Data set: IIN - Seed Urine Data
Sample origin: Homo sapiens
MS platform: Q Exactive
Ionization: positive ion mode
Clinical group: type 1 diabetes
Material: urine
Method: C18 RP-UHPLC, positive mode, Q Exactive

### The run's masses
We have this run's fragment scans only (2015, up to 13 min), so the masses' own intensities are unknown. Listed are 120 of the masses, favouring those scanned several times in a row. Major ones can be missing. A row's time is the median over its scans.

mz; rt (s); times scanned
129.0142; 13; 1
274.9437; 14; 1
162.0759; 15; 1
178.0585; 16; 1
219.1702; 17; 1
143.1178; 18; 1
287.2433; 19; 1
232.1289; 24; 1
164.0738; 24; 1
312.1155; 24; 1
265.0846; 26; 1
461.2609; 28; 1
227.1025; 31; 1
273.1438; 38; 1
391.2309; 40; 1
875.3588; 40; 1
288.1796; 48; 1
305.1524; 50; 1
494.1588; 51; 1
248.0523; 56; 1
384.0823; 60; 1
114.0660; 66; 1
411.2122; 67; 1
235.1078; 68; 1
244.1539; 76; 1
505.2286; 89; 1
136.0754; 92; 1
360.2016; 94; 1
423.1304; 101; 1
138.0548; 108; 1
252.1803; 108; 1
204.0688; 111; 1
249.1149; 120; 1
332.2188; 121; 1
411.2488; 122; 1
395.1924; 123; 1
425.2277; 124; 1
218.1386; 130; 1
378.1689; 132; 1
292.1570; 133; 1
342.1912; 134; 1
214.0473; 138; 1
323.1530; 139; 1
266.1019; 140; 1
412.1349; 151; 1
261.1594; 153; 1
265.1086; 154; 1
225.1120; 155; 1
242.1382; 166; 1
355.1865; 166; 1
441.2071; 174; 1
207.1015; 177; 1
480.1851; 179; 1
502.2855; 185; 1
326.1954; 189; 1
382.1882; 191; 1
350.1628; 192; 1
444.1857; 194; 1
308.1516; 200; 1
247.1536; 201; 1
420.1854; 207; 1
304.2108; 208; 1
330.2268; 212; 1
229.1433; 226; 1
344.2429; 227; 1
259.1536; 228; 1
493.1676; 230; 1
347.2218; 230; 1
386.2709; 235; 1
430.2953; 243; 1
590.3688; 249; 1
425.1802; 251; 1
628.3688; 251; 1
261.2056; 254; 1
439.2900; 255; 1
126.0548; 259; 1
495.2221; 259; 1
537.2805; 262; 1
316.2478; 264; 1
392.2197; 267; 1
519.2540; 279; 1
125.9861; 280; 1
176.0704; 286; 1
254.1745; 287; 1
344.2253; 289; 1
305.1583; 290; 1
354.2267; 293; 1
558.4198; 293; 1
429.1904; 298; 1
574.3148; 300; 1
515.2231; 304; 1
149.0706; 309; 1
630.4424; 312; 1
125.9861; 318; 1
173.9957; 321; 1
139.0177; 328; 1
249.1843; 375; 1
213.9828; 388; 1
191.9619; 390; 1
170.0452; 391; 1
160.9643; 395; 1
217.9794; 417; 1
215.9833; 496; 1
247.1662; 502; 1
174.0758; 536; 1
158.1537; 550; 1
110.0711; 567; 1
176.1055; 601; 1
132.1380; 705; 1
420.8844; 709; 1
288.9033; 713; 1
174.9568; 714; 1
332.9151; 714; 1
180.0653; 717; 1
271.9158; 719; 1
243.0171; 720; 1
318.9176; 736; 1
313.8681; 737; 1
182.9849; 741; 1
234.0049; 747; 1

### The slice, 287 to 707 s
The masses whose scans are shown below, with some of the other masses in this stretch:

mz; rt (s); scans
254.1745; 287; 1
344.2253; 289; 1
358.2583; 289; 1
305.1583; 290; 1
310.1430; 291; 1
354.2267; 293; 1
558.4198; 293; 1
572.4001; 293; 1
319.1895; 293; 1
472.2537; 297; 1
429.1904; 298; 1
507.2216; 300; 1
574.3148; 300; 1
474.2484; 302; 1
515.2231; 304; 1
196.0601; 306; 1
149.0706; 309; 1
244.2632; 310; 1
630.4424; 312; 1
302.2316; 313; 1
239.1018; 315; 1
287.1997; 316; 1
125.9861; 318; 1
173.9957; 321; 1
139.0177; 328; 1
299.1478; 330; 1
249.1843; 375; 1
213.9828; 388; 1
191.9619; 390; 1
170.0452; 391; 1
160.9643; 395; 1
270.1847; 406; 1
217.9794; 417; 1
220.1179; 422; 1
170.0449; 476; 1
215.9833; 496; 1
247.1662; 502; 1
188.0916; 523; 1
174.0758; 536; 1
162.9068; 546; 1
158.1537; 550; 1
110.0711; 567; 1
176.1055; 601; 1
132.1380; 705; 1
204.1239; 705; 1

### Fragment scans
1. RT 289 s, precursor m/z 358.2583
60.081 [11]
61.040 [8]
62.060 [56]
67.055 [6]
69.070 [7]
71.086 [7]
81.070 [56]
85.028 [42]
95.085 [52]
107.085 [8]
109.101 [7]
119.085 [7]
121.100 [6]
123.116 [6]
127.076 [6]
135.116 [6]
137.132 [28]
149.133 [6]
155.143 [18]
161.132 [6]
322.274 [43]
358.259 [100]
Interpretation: CAR 12:1;O, C19H35NO5, [M+H]+; acylcarnitine by its class-specific fragments.
Peaks:
  358.259 precursor
  161.132 C12H17+
  155.143 C10H19O+
  149.133 C11H17+
  137.132 C10H17+
  135.116 C10H15+
  127.076 C7H11O2+
  123.116 C9H15+
  121.100 C9H13+
  119.085 C9H11+
  109.101 C8H13+
  107.085 C8H11+
  95.085 C7H11+
  85.028 C4H5O2+
  81.070 C6H9+
  71.086 C5H11+
  69.070 C5H9+
  67.055 C5H7+
  62.060 C2H8NO+
  60.081 C3H10N+

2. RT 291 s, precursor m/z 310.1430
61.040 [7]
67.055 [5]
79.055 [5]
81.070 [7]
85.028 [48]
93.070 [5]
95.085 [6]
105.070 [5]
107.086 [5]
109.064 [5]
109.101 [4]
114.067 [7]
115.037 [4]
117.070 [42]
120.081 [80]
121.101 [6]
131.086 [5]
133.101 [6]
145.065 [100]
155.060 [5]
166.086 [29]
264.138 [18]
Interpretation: Ion C19H20NO3+, likely [M+H]+ of C19H19NO3; structure open. Class: Carboxylic acids and derivatives.
Peaks:
  264.138 C18H18NO+
  166.086 C9H12NO2+
  145.065 C10H9O+
  133.101 C10H13+
  131.086 C10H11+
  121.101 C9H13+
  120.081 C8H10N+
  117.070 C9H9+
  109.101 C8H13+
  109.064 C7H9O+
  107.086 C8H11+
  105.070 C8H9+
  95.085 C7H11+
  93.070 C7H9+
  85.028 C4H5O2+
  81.070 C6H9+
  79.055 C6H7+
  67.055 C5H7+

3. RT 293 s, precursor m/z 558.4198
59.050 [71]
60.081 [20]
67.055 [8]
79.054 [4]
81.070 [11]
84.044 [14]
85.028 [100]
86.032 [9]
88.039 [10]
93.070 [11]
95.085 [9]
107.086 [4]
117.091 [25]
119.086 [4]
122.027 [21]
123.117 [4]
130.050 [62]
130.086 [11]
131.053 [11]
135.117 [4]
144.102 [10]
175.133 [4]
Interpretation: Ion formula C27H60NO10+; adduct and structure open. Class: Organooxygen compounds. This scan alone may not settle the call.
Peaks:
  175.133 C9H19O3+
  117.091 C6H13O2+
  95.085 C7H11+
  93.070 C7H9+
  85.028 C4H5O2+
  81.070 C6H9+
  67.055 C5H7+
  59.050 C3H7O+

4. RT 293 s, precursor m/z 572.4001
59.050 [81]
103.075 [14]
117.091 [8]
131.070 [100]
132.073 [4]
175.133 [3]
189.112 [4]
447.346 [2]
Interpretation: Ion C27H58NO11+, likely [M+NH4]+ of C27H54O11; structure open.
Peaks:
  189.112 C9H17O4+
  131.070 C6H11O3+
  117.091 C6H13O2+
  103.075 C5H11O2+
  59.050 C3H7O+
Possible structures for C27H54O11 [M+NH4]+ (probability):
  CC(O)COC(C)COC(C)COC(C)COC(C)COC(C)COC(C)COC(C)COC(C)C(=O)O (in silico), p=0.10
  CC(O)COC(C)COC(C)COC(C)C(=O)OC(C)COC(C)COC(C)COC(C)COC(C)CO, p=0.08
  CC(O)COC(C)COC(C)COC(C)COC(C)COC(C)COC(C)COC(C)COCCC(=O)O, p=0.07
  none of these, p=0.75

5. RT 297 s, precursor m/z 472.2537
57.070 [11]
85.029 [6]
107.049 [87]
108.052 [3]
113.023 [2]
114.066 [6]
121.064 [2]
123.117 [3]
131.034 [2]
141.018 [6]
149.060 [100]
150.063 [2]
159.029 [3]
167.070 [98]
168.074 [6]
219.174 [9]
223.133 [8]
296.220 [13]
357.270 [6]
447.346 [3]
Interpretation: Ion C23H38NO9+, likely [M+NH4]+ of C23H34O9; structure open.
Peaks:
  223.133 C13H19O3+
  219.174 C15H23O+
  167.070 C9H11O3+
  149.060 C9H9O2+
  141.018 C6H5O4+
  107.049 C7H7O+
  85.029 C4H5O2+
  57.070 C4H9+
Possible structures for C23H34O9 [M+NH4]+ (probability):
  CC(C)(C)c1cc(CCC(=O)OC2OC(C(=O)O)C(O)C(O)C2O)cc(C(C)(C)C)c1O (in silico), p=0.19
  none of these, p=0.81

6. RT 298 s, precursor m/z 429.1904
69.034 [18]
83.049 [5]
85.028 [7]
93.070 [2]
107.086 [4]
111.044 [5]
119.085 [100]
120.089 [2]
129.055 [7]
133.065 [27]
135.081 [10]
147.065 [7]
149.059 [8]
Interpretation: Ion formula C24H29O7+; adduct and structure open.
Peaks:
  149.059 C9H9O2+
  147.065 C6H11O4+
  135.081 C9H11O+
  133.065 C9H9O+
  129.055 C6H9O3+
  119.085 C9H11+
  111.044 C6H7O2+
  107.086 C8H11+
  85.028 C4H5O2+
  83.049 C5H7O+
  69.034 C4H5O+

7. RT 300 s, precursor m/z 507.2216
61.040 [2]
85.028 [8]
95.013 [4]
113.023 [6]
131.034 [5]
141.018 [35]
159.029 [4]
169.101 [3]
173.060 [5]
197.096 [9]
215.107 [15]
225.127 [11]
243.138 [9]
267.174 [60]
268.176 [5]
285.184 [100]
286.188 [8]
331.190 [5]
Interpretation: Ion C26H35O10+, likely [M+H]+ of C26H34O10; structure open.
Peaks:
  331.190 C20H27O4+
  285.184 C19H25O2+
  267.174 C19H23O+
  243.138 C16H19O2+
  225.127 C16H17O+
  215.107 C14H15O2+
  197.096 C14H13O+
  173.060 C11H9O2+
  141.018 C6H5O4+
  131.034 C5H7O4+
  113.023 C5H5O3+
  95.013 C5H3O2+
  85.028 C4H5O2+

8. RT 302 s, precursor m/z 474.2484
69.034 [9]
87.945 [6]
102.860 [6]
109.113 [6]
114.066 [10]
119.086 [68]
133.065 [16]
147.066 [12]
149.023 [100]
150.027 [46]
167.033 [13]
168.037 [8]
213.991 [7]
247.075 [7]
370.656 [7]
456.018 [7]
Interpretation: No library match. No formula scored well. Low-mass fragments fit 119.086 C9H11+, 114.066 C4H8N3O+, 69.034 C4H5O+.

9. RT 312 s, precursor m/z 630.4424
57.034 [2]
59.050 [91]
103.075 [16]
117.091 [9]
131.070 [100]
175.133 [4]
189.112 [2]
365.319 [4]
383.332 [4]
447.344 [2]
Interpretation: Ion C30H64NO12+, likely [M+NH4]+ of C30H60O12; structure open.
Peaks:
  131.070 C6H11O3+
  117.091 C6H13O2+
  103.075 C5H11O2+
  59.050 C3H7O+
Possible structures for C30H60O12 [M+NH4]+ (probability):
  CC(O)COC(C)COC(C)COC(C)COC(C)COC(C)COC(C)COC(C)COC(C)COC(C)C(=O)O (in silico), p=0.11
  CC(O)COC(C)COC(C)COC(C)COC(C)COC(C)COC(C)COC(C)COC(C)COCCC(=O)O, p=0.04
  none of these, p=0.85

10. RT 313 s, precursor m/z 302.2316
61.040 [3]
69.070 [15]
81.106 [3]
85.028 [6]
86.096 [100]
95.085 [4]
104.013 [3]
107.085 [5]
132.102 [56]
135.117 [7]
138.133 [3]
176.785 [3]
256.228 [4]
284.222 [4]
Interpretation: Ion C16H32NO4+, likely [M+H]+ of C16H31NO4; structure open.
Peaks:
  284.222 C16H30NO3+
  135.117 C10H15+
  132.102 C6H14NO2+
  107.085 C8H11+
  86.096 C5H12N+
  85.028 C4H5O2+
  69.070 C5H9+

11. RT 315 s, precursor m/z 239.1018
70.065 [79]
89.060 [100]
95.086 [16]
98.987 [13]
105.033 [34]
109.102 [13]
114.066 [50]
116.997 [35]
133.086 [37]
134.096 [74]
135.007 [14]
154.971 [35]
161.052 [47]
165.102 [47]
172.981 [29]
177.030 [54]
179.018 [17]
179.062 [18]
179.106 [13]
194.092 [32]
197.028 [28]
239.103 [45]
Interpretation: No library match. Candidate ion formulas, none certain: C11H15N2O4+, score 0.43. Losses from the precursor: C2H2O3 to 165.102. Low-mass fragments fit 165.102 C9H13N2O+, 134.096 C9H12N+, 133.086 C6H13O3+, 114.066 C4H8N3O+, 109.102 C8H13+, 95.086 C7H11+, 89.060 C4H9O2+, 70.065 C4H8N+. Often a marker: 133.086 (polyethylene glycol unit), 89.060 (polyethylene glycol unit), 70.065 (proline immonium); isomers are possible.

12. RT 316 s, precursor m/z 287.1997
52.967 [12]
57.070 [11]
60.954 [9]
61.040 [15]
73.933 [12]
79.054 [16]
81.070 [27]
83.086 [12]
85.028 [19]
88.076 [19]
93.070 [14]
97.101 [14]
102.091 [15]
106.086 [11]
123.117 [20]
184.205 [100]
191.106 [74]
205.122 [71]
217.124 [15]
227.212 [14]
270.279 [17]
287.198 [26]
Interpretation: Best ion formula, uncertain: C19H27O2+. This scan alone may not settle the call.
Peaks:
  287.198 precursor
  205.122 C13H17O2+
  191.106 C12H15O2+
  123.117 C9H15+
  97.101 C7H13+
  93.070 C7H9+
  85.028 C4H5O2+
  83.086 C6H11+
  81.070 C6H9+
  79.054 C6H7+
  57.070 C4H9+
Possible structures (probability):
  11beta,17beta-dihydroxyandrost-4-ene-3-one, CC12CCC(=O)C=C1CCC1C2C(O)CC2(C)C(O)CCC12 as [M+H-H2O]+, p=0.14
  6-Dehydrotestosterone, CC12CCC(=O)C=C1C=CC1C2CCC2(C)C(O)CCC12 as [M+H]+, p=0.04
  4-Androstene-3,17-dione, CC12CCC3C(CCC4=CC(=O)CCC43C)C1CCC2=O as [M+H]+, p=0.03
  none of these, p=0.79

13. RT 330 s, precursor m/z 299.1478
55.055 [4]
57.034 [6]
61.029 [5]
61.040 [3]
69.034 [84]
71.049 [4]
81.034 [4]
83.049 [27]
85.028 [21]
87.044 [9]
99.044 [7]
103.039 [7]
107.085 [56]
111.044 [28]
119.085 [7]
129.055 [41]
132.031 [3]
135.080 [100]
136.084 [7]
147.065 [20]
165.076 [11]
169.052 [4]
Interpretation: Ion C15H23O6+, likely [M+H]+ of C15H22O6; structure open.
Peaks:
  165.076 C6H13O5+
  147.065 C6H11O4+
  135.080 C9H11O+
  129.055 C6H9O3+
  119.085 C9H11+
  111.044 C6H7O2+
  107.085 C8H11+
  103.039 C4H7O3+
  99.044 C5H7O2+
  87.044 C4H7O2+
  85.028 C4H5O2+
  83.049 C5H7O+
  71.049 C4H7O+
  69.034 C4H5O+
  61.029 C2H5O2+
  57.034 C3H5O+
  55.055 C4H7+
Possible structures for C15H22O6 [M+H]+ (probability):
  Cc1ccc(C2OCC(O)C(C(O)C(O)CO)O2)cc1C, p=0.14
  Cc1ccc(C2OC(CO)C(O)C(C(O)CO)O2)cc1C, p=0.11
  Cc1ccc(C2OCC(O)C(C(O)C(O)CO)O2)c(C)c1, p=0.05
  none of these, p=0.70

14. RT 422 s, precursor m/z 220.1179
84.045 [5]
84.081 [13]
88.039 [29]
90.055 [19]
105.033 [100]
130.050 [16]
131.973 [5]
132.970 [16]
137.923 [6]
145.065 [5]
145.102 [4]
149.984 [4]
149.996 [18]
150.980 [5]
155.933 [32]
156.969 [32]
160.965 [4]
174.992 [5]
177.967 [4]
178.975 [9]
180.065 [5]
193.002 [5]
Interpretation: Ion C9H18NO5+, likely [M+H]+ of C9H17NO5; structure open.
Peaks:
  130.050 C5H8NO3+
  105.033 C7H5O+
  90.055 C3H8NO2+
  88.039 C3H6NO2+
  84.081 C5H10N+
  84.045 C4H6NO+
Possible structures for C9H17NO5 [M+H]+ (probability):
  pantothenic acid, CC(C)(CO)C(O)C(=O)NCCC(=O)O, p=0.08
  2-[(2,4-dihydroxy-3,3-dimethylbutanoyl)amino]propanoic acid, CC(NC(=O)C(O)C(C)(C)CO)C(=O)O, p=0.05
  none of these, p=0.87

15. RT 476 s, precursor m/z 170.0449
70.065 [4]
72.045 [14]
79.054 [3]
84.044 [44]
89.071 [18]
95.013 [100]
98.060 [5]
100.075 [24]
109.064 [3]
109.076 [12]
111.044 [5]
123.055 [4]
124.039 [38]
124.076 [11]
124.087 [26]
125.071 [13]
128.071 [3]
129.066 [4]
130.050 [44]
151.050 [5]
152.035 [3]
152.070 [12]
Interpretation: [M+H]+ of C7H7NO4; probably N-(2-furoyl)glycine, O=C(O)CNC(=O)c1ccco1 or a near isomer.
Peaks:
  124.039 C6H6NO2+
  111.044 C6H7O2+
  98.060 C5H8NO+
  95.013 C5H3O2+
  84.044 C4H6NO+
  72.045 C3H6NO+
  70.065 C4H8N+
Possible structures for C7H7NO4 [M+H]+ (probability):
  N-(2-furoyl)glycine, O=C(O)CNC(=O)c1ccco1, p=0.49
  none of these, p=0.51

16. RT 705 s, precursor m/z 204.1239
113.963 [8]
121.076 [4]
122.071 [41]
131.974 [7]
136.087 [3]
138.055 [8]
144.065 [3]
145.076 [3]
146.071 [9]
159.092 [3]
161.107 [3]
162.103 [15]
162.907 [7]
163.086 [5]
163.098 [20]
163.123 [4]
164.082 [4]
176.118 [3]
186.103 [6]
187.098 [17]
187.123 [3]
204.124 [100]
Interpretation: Ion formula C10H14N5+; adduct and structure open.
Peaks:
  204.124 precursor
  187.098 C10H11N4+
  163.098 C8H11N4+
  163.086 C7H9N5+•
  162.103 C9H12N3+
  146.071 C8H8N3+
  145.076 C9H9N2+
  136.087 C7H10N3+
  122.071 C6H8N3+
  121.076 C7H9N2+

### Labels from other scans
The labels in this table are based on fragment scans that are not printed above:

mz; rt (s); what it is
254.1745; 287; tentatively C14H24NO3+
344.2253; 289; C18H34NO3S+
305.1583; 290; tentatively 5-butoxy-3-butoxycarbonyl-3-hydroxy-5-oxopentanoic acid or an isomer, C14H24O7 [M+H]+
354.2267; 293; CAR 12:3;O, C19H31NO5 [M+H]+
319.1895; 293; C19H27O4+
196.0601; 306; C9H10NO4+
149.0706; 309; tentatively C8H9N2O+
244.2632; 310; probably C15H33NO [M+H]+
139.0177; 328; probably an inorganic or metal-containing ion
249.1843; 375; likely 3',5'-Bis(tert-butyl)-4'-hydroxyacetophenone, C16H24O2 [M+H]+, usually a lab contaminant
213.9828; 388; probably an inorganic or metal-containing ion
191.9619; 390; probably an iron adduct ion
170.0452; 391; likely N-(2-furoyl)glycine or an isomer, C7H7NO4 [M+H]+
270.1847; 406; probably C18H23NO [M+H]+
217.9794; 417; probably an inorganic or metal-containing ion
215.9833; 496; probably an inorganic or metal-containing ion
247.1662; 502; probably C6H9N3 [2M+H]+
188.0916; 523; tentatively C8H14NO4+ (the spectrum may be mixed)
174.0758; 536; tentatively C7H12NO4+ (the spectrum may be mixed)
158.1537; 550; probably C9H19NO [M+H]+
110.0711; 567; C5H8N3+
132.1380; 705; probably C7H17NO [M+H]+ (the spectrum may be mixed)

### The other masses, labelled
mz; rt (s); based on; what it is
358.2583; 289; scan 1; CAR 12:1;O, C19H35NO5 [M+H]+
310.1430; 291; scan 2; probably C19H19NO3 [M+H]+
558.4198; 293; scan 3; probably C27H60NO10+
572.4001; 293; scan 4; probably C27H54O11 [M+NH4]+
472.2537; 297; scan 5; probably C23H34O9 [M+NH4]+
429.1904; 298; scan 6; C24H29O7+
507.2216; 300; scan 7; probably C26H34O10 [M+H]+
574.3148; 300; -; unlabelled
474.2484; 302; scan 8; unlabelled
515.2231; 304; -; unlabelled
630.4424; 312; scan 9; probably C30H60O12 [M+NH4]+
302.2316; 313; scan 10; probably C16H31NO4 [M+H]+
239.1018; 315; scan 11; unlabelled
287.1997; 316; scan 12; tentatively C19H27O2+
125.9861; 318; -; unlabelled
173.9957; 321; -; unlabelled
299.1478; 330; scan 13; probably C15H22O6 [M+H]+
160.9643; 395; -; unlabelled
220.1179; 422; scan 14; probably C9H17NO5 [M+H]+
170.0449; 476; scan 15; likely N-(2-furoyl)glycine or an isomer, C7H7NO4 [M+H]+
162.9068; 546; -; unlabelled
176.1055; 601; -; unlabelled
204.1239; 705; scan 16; C10H14N5+